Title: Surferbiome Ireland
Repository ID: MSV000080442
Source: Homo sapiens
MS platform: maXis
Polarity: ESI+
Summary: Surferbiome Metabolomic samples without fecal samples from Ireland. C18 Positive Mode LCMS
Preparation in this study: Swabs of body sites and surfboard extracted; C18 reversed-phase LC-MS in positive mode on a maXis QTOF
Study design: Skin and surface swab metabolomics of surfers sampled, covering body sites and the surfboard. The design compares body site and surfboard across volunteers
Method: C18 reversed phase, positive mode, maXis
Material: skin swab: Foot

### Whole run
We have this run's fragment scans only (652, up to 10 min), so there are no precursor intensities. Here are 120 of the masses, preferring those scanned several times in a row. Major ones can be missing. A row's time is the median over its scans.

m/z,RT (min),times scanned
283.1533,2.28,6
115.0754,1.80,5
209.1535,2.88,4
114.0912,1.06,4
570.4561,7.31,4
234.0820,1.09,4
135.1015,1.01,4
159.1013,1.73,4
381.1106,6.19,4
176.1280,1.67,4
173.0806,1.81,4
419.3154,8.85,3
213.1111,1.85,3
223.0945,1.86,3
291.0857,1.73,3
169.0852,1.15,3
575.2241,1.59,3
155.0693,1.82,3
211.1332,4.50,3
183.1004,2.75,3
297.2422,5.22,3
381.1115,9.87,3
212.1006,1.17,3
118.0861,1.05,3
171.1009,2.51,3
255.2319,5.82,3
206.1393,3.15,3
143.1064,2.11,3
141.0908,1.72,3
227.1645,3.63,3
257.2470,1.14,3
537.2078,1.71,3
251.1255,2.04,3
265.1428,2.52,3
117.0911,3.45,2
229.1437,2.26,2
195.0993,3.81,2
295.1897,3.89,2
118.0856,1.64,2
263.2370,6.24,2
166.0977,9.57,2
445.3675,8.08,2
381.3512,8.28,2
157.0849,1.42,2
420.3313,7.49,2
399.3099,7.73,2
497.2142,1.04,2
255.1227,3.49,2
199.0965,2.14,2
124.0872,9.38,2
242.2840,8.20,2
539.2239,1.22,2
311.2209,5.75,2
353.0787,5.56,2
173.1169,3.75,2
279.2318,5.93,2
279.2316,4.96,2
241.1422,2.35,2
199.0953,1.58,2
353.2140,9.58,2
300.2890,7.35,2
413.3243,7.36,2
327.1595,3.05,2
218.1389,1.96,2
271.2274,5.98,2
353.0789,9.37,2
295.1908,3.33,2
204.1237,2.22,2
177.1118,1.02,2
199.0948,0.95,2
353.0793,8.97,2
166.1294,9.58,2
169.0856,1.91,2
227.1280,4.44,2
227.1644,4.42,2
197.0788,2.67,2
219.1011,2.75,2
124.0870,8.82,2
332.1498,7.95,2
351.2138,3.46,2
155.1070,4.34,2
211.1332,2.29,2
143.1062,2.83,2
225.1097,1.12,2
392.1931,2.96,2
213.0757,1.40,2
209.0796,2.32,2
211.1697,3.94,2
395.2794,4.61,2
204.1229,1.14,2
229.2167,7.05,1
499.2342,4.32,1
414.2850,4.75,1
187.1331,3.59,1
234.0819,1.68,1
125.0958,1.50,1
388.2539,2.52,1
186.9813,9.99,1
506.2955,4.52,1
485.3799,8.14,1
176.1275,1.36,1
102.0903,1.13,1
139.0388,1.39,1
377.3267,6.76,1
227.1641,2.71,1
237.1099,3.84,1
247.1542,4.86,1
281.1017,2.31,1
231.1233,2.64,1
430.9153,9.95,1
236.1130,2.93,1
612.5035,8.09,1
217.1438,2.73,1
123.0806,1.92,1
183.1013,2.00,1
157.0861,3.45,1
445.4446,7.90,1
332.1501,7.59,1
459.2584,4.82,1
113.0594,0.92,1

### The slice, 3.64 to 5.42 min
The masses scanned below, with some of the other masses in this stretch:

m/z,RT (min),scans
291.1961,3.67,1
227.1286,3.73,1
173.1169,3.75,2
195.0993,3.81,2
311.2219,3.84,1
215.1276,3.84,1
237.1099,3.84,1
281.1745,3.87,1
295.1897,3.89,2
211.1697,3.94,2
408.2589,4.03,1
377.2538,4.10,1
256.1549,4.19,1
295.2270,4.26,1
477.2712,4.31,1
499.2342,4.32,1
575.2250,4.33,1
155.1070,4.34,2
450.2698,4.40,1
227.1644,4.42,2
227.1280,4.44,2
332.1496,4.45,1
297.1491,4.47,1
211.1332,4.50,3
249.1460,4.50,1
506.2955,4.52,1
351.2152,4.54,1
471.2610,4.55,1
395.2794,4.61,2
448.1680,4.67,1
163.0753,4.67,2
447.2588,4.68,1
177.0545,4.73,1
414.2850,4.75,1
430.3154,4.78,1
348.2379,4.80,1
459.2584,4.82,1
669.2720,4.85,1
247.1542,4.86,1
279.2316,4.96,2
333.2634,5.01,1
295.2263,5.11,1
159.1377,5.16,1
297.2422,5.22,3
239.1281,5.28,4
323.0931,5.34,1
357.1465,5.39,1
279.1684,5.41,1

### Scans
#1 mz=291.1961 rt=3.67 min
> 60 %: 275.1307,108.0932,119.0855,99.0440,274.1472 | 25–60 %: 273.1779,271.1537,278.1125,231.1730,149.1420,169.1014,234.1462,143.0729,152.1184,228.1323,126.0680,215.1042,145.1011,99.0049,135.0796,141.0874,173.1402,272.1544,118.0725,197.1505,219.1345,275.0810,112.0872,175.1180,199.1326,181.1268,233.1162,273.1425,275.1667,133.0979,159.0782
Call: Ion formula probably C18H27O3+. Much of the strong signal is not assigned to this ion.

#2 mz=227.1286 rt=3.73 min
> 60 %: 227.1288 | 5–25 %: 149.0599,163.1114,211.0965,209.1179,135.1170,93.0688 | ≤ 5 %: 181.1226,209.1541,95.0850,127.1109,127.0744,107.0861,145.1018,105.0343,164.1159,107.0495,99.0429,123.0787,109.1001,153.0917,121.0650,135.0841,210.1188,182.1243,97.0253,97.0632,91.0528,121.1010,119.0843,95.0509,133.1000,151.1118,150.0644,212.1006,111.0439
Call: Likely formula C12H18O4 ([M+H]+, ion C12H19O4+). Confidence 0.89.
Fragment ions:
227.1288 = C12H19O4+ precursor
211.0965 = C11H15O4+ loss of CH4
209.1179 = C12H17O3+ loss of H2O
181.1226 = C11H17O2+ loss of CH2O2
163.1114 = C11H15O+ loss of CH2O2 + H2O
153.0917 = C9H13O2+ loss of C3H6O2
151.1118 = C10H15O+ loss of C2H4O3
149.0599 = C9H9O2+
145.1018 = C11H13+
135.1170 = C10H15+ loss of C2H4O4
127.1109 = C8H15O+ loss of C4H4O3
127.0744 = C7H11O2+ loss of C5H8O2
121.1010 = C9H13+ loss of C3H6O4
121.0650 = C8H9O+ loss of C4H10O3
111.0439 = C6H7O2+ loss of C6H12O2
107.0861 = C8H11+ loss of C4H8O4
107.0495 = C7H7O+ loss of C5H12O3
105.0343 = C7H5O+
95.0850 = C7H11+ loss of C5H8O4

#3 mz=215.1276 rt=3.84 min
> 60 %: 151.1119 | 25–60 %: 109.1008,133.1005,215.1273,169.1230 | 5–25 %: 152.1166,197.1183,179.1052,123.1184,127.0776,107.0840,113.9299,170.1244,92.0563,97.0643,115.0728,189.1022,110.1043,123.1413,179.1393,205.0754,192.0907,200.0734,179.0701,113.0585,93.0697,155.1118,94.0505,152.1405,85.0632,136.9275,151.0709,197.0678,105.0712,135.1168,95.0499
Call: The ion is C11H19O4+. Confidence 1.00.
Fragment ions:
215.1273 = C11H19O4+ precursor
197.1183 = C11H17O3+ loss of H2O
169.1230 = C10H17O2+ loss of CH2O2
151.1119 = C10H15O+ loss of CH2O2 + H2O
135.1168 = C10H15+ loss of CH4O4
133.1005 = C10H13+
109.1008 = C8H13+ loss of C3H6O4
97.0643 = C6H9O+ loss of C5H10O3
95.0499 = C6H7O+ loss of C5H12O3
93.0697 = C7H9+ loss of C4H10O4

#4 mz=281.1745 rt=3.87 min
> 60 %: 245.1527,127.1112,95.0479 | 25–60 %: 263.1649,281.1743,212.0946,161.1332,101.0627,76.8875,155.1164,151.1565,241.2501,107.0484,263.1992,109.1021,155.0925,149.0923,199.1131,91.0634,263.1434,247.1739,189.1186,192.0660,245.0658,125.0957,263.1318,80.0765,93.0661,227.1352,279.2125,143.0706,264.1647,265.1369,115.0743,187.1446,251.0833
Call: The ion is C16H25O4+. Much of the strong signal is not assigned to this ion.

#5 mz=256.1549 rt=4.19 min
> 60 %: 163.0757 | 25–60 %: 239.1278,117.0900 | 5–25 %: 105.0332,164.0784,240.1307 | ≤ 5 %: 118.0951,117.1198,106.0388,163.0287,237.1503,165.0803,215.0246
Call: Likely formula C13H18O4 ([M+NH4]+, ion C13H22NO4+). Confidence 0.96. Class: Benzene and substituted derivatives.
Fragment ions:
239.1278 = C13H19O4+ loss of NH3
163.0757 = C10H11O2+
105.0332 = C7H5O+
Chance of each structure for C13H18O4 [M+NH4]+:
0.28 1-(2-hydroxypropoxy)propan-2-yl benzoate, CC(O)COCC(C)OC(=O)c1ccccc1
0.09 1-(1-hydroxypropan-2-yloxy)propan-2-yl benzoate, CC(CO)OCC(C)OC(=O)c1ccccc1
0.07 2-(2-hydroxypropoxy)propyl benzoate, CC(O)COC(C)COC(=O)c1ccccc1
0.03 2-(1-hydroxypropan-2-yloxy)propyl benzoate, CC(CO)OC(C)COC(=O)c1ccccc1
0.53 not listed

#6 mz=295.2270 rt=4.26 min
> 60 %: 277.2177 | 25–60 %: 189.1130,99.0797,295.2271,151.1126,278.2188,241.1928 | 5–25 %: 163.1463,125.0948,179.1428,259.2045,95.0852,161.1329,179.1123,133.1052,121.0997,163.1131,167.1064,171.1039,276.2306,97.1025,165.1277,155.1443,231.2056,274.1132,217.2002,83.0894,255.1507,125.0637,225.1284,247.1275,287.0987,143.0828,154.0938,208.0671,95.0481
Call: The ion is C18H31O3+. Confidence 1.00.
Fragment ions:
295.2271 = C18H31O3+ precursor
277.2177 = C18H29O2+ loss of H2O
259.2045 = C18H27O+ loss of 2 H2O
179.1428 = C12H19O+ loss of C6H12O2
167.1064 = C10H15O2+ loss of C8H16O
165.1277 = C11H17O+ loss of C7H14O2
161.1329 = C12H17+ loss of C6H14O3
151.1126 = C10H15O+ loss of C8H16O2
99.0797 = C6H11O+ loss of C12H20O2
95.0852 = C7H11+
95.0481 = C6H7O+

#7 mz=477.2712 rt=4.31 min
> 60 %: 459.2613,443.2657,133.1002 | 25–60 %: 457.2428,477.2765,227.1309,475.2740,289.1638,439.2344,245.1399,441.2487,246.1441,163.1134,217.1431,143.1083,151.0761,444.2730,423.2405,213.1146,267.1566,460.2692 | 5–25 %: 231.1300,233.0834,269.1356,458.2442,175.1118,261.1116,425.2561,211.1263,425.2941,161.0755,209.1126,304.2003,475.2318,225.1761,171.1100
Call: Mass differences fit H2O to 459.2613, 2 H2O to 441.2487, 3 H2O to 423.2405. By mass alone: 151.0761 C9H11O2+. Formula candidates: C24H37N4O6+ 0.31. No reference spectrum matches.

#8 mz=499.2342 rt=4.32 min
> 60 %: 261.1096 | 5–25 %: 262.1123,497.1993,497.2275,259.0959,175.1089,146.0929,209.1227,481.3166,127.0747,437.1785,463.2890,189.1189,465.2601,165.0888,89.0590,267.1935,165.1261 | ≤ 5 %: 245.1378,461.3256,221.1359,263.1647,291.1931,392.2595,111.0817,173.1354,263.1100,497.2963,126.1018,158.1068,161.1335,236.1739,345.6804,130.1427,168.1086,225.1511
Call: Ion formula probably C26H36NaO8+. This scan alone may not settle the call. Confidence 0.55.
Fragment ions:
291.1931 = C16H28NaO3+
267.1935 = C14H28NaO3+
263.1647 = C16H23O3+
263.1100 = C9H20NaO7+
261.1096 = C13H18NaO4+
259.0959 = C15H15O4+
245.1378 = C12H21O5+
175.1089 = C10H16NaO+
165.0888 = C8H14NaO2+
161.1335 = C12H17+
127.0747 = C7H11O2+
89.0590 = C4H9O2+

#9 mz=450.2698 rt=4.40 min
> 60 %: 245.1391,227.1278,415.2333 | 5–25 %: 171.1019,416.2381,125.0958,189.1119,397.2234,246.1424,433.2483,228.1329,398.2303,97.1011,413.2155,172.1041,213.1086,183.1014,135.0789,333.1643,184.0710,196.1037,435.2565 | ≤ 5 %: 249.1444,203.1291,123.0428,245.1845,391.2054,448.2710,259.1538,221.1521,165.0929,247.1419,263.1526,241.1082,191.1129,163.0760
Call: Ion formula probably C21H40NO9+.
Fragment ions:
415.2333 = C21H35O8+ loss of H2O + NH3
397.2234 = C21H33O7+ loss of 2 H2O + NH3
259.1538 = C13H23O5+ loss of C8H17NO4
245.1391 = C12H21O5+
241.1082 = C12H17O5+
227.1278 = C12H19O4+
203.1291 = C10H19O4+
189.1119 = C9H17O4+
183.1014 = C10H15O3+
171.1019 = C9H15O3+
125.0958 = C8H13O+
97.1011 = C7H13+

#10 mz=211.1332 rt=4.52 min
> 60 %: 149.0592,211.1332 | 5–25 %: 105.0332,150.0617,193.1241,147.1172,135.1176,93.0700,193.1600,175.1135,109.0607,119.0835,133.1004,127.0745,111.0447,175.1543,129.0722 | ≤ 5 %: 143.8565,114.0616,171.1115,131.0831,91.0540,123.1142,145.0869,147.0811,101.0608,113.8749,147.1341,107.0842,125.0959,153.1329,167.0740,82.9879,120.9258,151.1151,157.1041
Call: The ion is C12H19O3+. Confidence 0.99.
Fragment ions:
211.1332 = C12H19O3+ precursor
149.0592 = C9H9O2+
147.1172 = C11H15+ loss of CH2O2 + H2O
147.0811 = C10H11O+
145.0869 = C7H13O3+ loss of C5H6
135.1176 = C10H15+ loss of C2H4O3
133.1004 = C10H13+ loss of C2H6O3
127.0745 = C7H11O2+ loss of C5H8O
111.0447 = C6H7O2+ loss of C6H12O
105.0332 = C7H5O+
93.0700 = C7H9+ loss of C5H10O3
91.0540 = C7H7+ loss of C5H12O3

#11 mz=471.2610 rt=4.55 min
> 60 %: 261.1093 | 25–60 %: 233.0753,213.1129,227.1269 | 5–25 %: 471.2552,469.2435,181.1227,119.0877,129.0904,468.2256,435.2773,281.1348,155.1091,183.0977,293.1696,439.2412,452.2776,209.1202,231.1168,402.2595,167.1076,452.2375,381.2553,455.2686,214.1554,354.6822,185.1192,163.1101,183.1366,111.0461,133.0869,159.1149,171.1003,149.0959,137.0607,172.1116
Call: By mass alone: 172.1116 C12H14N+, 167.1076 C10H15O2+, 137.0607 C8H9O2+, 133.0869 C6H13O3+. No confident formula. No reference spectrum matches.

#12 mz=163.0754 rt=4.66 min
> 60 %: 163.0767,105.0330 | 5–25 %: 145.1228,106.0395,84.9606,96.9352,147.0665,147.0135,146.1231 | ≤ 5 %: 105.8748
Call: The ion is C10H11O2+. May be an in-source fragment. Confidence 0.95.
Fragment ions:
163.0767 = C10H11O2+ precursor
105.0330 = C7H5O+ loss of C3H6O

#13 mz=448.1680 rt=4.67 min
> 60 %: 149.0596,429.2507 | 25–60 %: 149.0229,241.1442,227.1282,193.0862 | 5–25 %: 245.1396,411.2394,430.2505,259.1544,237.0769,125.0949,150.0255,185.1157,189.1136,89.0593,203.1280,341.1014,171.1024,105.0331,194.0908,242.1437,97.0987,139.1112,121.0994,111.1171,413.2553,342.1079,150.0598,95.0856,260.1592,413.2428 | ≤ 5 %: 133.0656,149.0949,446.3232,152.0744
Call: By mass alone: 171.1024 C9H15O3+, 111.1171 C8H15+, 95.0856 C7H11+, 89.0593 C4H9O2+. No confident formula. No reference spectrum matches.

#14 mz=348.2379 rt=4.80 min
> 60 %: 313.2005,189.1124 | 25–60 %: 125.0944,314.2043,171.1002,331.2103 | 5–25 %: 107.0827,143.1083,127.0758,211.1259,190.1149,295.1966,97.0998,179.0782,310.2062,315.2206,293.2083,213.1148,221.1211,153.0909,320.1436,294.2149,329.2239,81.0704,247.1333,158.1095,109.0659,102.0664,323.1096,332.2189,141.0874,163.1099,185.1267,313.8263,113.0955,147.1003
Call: Ion formula probably C17H34NO6+. Another ion of the same compound would help confirm this. Confidence 0.56.
Fragment ions:
331.2103 = C17H31O6+ loss of NH3
313.2005 = C17H29O5+ loss of H2O + NH3
189.1124 = C9H17O4+ loss of C8H17NO2
153.0909 = C9H13O2+
127.0758 = C7H11O2+
113.0955 = C7H13O+
81.0704 = C6H9+

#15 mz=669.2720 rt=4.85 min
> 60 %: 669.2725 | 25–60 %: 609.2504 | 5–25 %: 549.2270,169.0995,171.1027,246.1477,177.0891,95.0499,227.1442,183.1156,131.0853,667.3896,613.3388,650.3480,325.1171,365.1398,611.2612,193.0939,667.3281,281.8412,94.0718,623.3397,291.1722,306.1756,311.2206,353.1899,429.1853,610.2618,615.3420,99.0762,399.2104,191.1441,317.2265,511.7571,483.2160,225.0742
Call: Mass differences fit C2H4O2 to 609.2504. By mass alone: 131.0853 C10H11+, 95.0499 C6H7O+. No confident formula. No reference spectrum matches.

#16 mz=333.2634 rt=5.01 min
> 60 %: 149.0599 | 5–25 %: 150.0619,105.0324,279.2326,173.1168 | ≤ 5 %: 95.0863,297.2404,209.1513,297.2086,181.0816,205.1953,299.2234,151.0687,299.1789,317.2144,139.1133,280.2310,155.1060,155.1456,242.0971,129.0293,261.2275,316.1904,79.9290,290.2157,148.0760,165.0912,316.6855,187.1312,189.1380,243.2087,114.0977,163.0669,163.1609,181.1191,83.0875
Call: Ion formula probably C18H37O5+. This scan alone may not settle the call.

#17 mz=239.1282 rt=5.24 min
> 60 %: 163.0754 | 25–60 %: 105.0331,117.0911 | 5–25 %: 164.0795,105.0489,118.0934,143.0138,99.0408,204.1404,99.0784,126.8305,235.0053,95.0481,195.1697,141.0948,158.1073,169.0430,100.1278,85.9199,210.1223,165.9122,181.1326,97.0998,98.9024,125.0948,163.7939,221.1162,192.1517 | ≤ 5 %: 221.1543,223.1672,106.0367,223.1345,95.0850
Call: Likely formula C13H18O4 ([M+H]+, ion C13H19O4+). Confidence 0.98.
Fragment ions:
221.1162 = C13H17O3+ loss of H2O
163.0754 = C10H11O2+ loss of C3H8O2
117.0911 = C6H13O2+ loss of C7H6O2
105.0331 = C7H5O+ loss of C6H14O3
95.0481 = C6H7O+ loss of C7H12O3
Chance of each structure for C13H18O4 [M+H]+:
0.38 1-(2-hydroxypropoxy)propan-2-yl benzoate, CC(O)COCC(C)OC(=O)c1ccccc1
0.08 1-(1-hydroxypropan-2-yloxy)propan-2-yl benzoate, CC(CO)OCC(C)OC(=O)c1ccccc1
0.54 not listed

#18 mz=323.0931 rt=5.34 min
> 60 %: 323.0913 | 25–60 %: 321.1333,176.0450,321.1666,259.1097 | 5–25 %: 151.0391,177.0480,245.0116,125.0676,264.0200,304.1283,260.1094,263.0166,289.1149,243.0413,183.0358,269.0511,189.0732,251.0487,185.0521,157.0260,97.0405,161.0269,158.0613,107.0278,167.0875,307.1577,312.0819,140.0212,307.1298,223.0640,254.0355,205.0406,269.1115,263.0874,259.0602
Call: Mass differences fit C3H9N to 264.0200. By mass alone: 97.0405 C4H5N2O+. No confident formula. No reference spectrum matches.

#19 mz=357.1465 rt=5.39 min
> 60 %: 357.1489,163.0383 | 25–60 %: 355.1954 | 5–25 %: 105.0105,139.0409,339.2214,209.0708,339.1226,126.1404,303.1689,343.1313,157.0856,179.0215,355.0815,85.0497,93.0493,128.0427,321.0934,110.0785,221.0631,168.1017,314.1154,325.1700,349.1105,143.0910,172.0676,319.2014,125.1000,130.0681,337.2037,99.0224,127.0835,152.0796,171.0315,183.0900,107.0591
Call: No confident formula. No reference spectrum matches.

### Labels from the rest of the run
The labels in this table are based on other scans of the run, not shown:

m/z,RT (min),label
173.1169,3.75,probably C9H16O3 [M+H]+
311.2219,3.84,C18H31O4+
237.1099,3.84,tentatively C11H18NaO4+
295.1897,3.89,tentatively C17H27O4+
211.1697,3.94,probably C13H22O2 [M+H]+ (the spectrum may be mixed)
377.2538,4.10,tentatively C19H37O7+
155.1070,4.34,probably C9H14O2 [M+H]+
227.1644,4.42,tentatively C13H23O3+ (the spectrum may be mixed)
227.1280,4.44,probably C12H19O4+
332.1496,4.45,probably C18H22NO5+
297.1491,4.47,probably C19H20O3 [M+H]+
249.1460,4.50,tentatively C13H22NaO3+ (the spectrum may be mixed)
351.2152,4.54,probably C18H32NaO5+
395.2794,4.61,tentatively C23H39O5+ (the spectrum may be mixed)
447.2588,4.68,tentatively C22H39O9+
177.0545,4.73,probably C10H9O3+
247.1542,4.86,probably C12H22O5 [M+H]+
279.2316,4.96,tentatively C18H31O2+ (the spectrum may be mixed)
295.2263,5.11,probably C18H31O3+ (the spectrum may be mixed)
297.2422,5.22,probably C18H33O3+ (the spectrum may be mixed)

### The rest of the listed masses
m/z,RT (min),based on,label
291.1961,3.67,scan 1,tentatively C18H27O3+ (the spectrum may be mixed)
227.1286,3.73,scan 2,probably C12H18O4 [M+H]+
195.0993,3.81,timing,probably [M+Na]+ of the molecule that gives 173.1169 (C9H16O3)
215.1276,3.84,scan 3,C11H19O4+
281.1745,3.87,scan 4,probably C16H25O4+ (the spectrum may be mixed)
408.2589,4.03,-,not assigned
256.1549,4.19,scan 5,probably C13H18O4 [M+NH4]+
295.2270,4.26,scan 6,C18H31O3+
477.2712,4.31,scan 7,not assigned
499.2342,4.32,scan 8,tentatively C26H36NaO8+
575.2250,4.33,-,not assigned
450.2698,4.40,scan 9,tentatively C21H40NO9+
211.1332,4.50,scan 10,C12H19O3+
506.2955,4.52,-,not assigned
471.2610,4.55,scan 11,not assigned
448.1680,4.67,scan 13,not assigned
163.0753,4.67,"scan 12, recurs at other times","C10H11O2+ (perhaps background, or a peak's tail)"
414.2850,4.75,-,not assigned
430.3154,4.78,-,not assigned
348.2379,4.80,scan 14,tentatively C17H34NO6+
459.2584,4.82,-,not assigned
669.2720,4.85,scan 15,not assigned
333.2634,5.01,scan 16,tentatively C18H37O5+
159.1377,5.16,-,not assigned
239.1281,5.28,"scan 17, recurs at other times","probably C13H18O4 [M+H]+ (perhaps background, or a peak's tail)"
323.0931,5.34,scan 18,not assigned
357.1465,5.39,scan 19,not assigned
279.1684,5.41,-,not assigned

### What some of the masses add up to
- At 3.75 min, 2 masses probably come from one molecule, C9H16O3: 173.1169 [M+H]+ and 195.0993 [M+Na]+.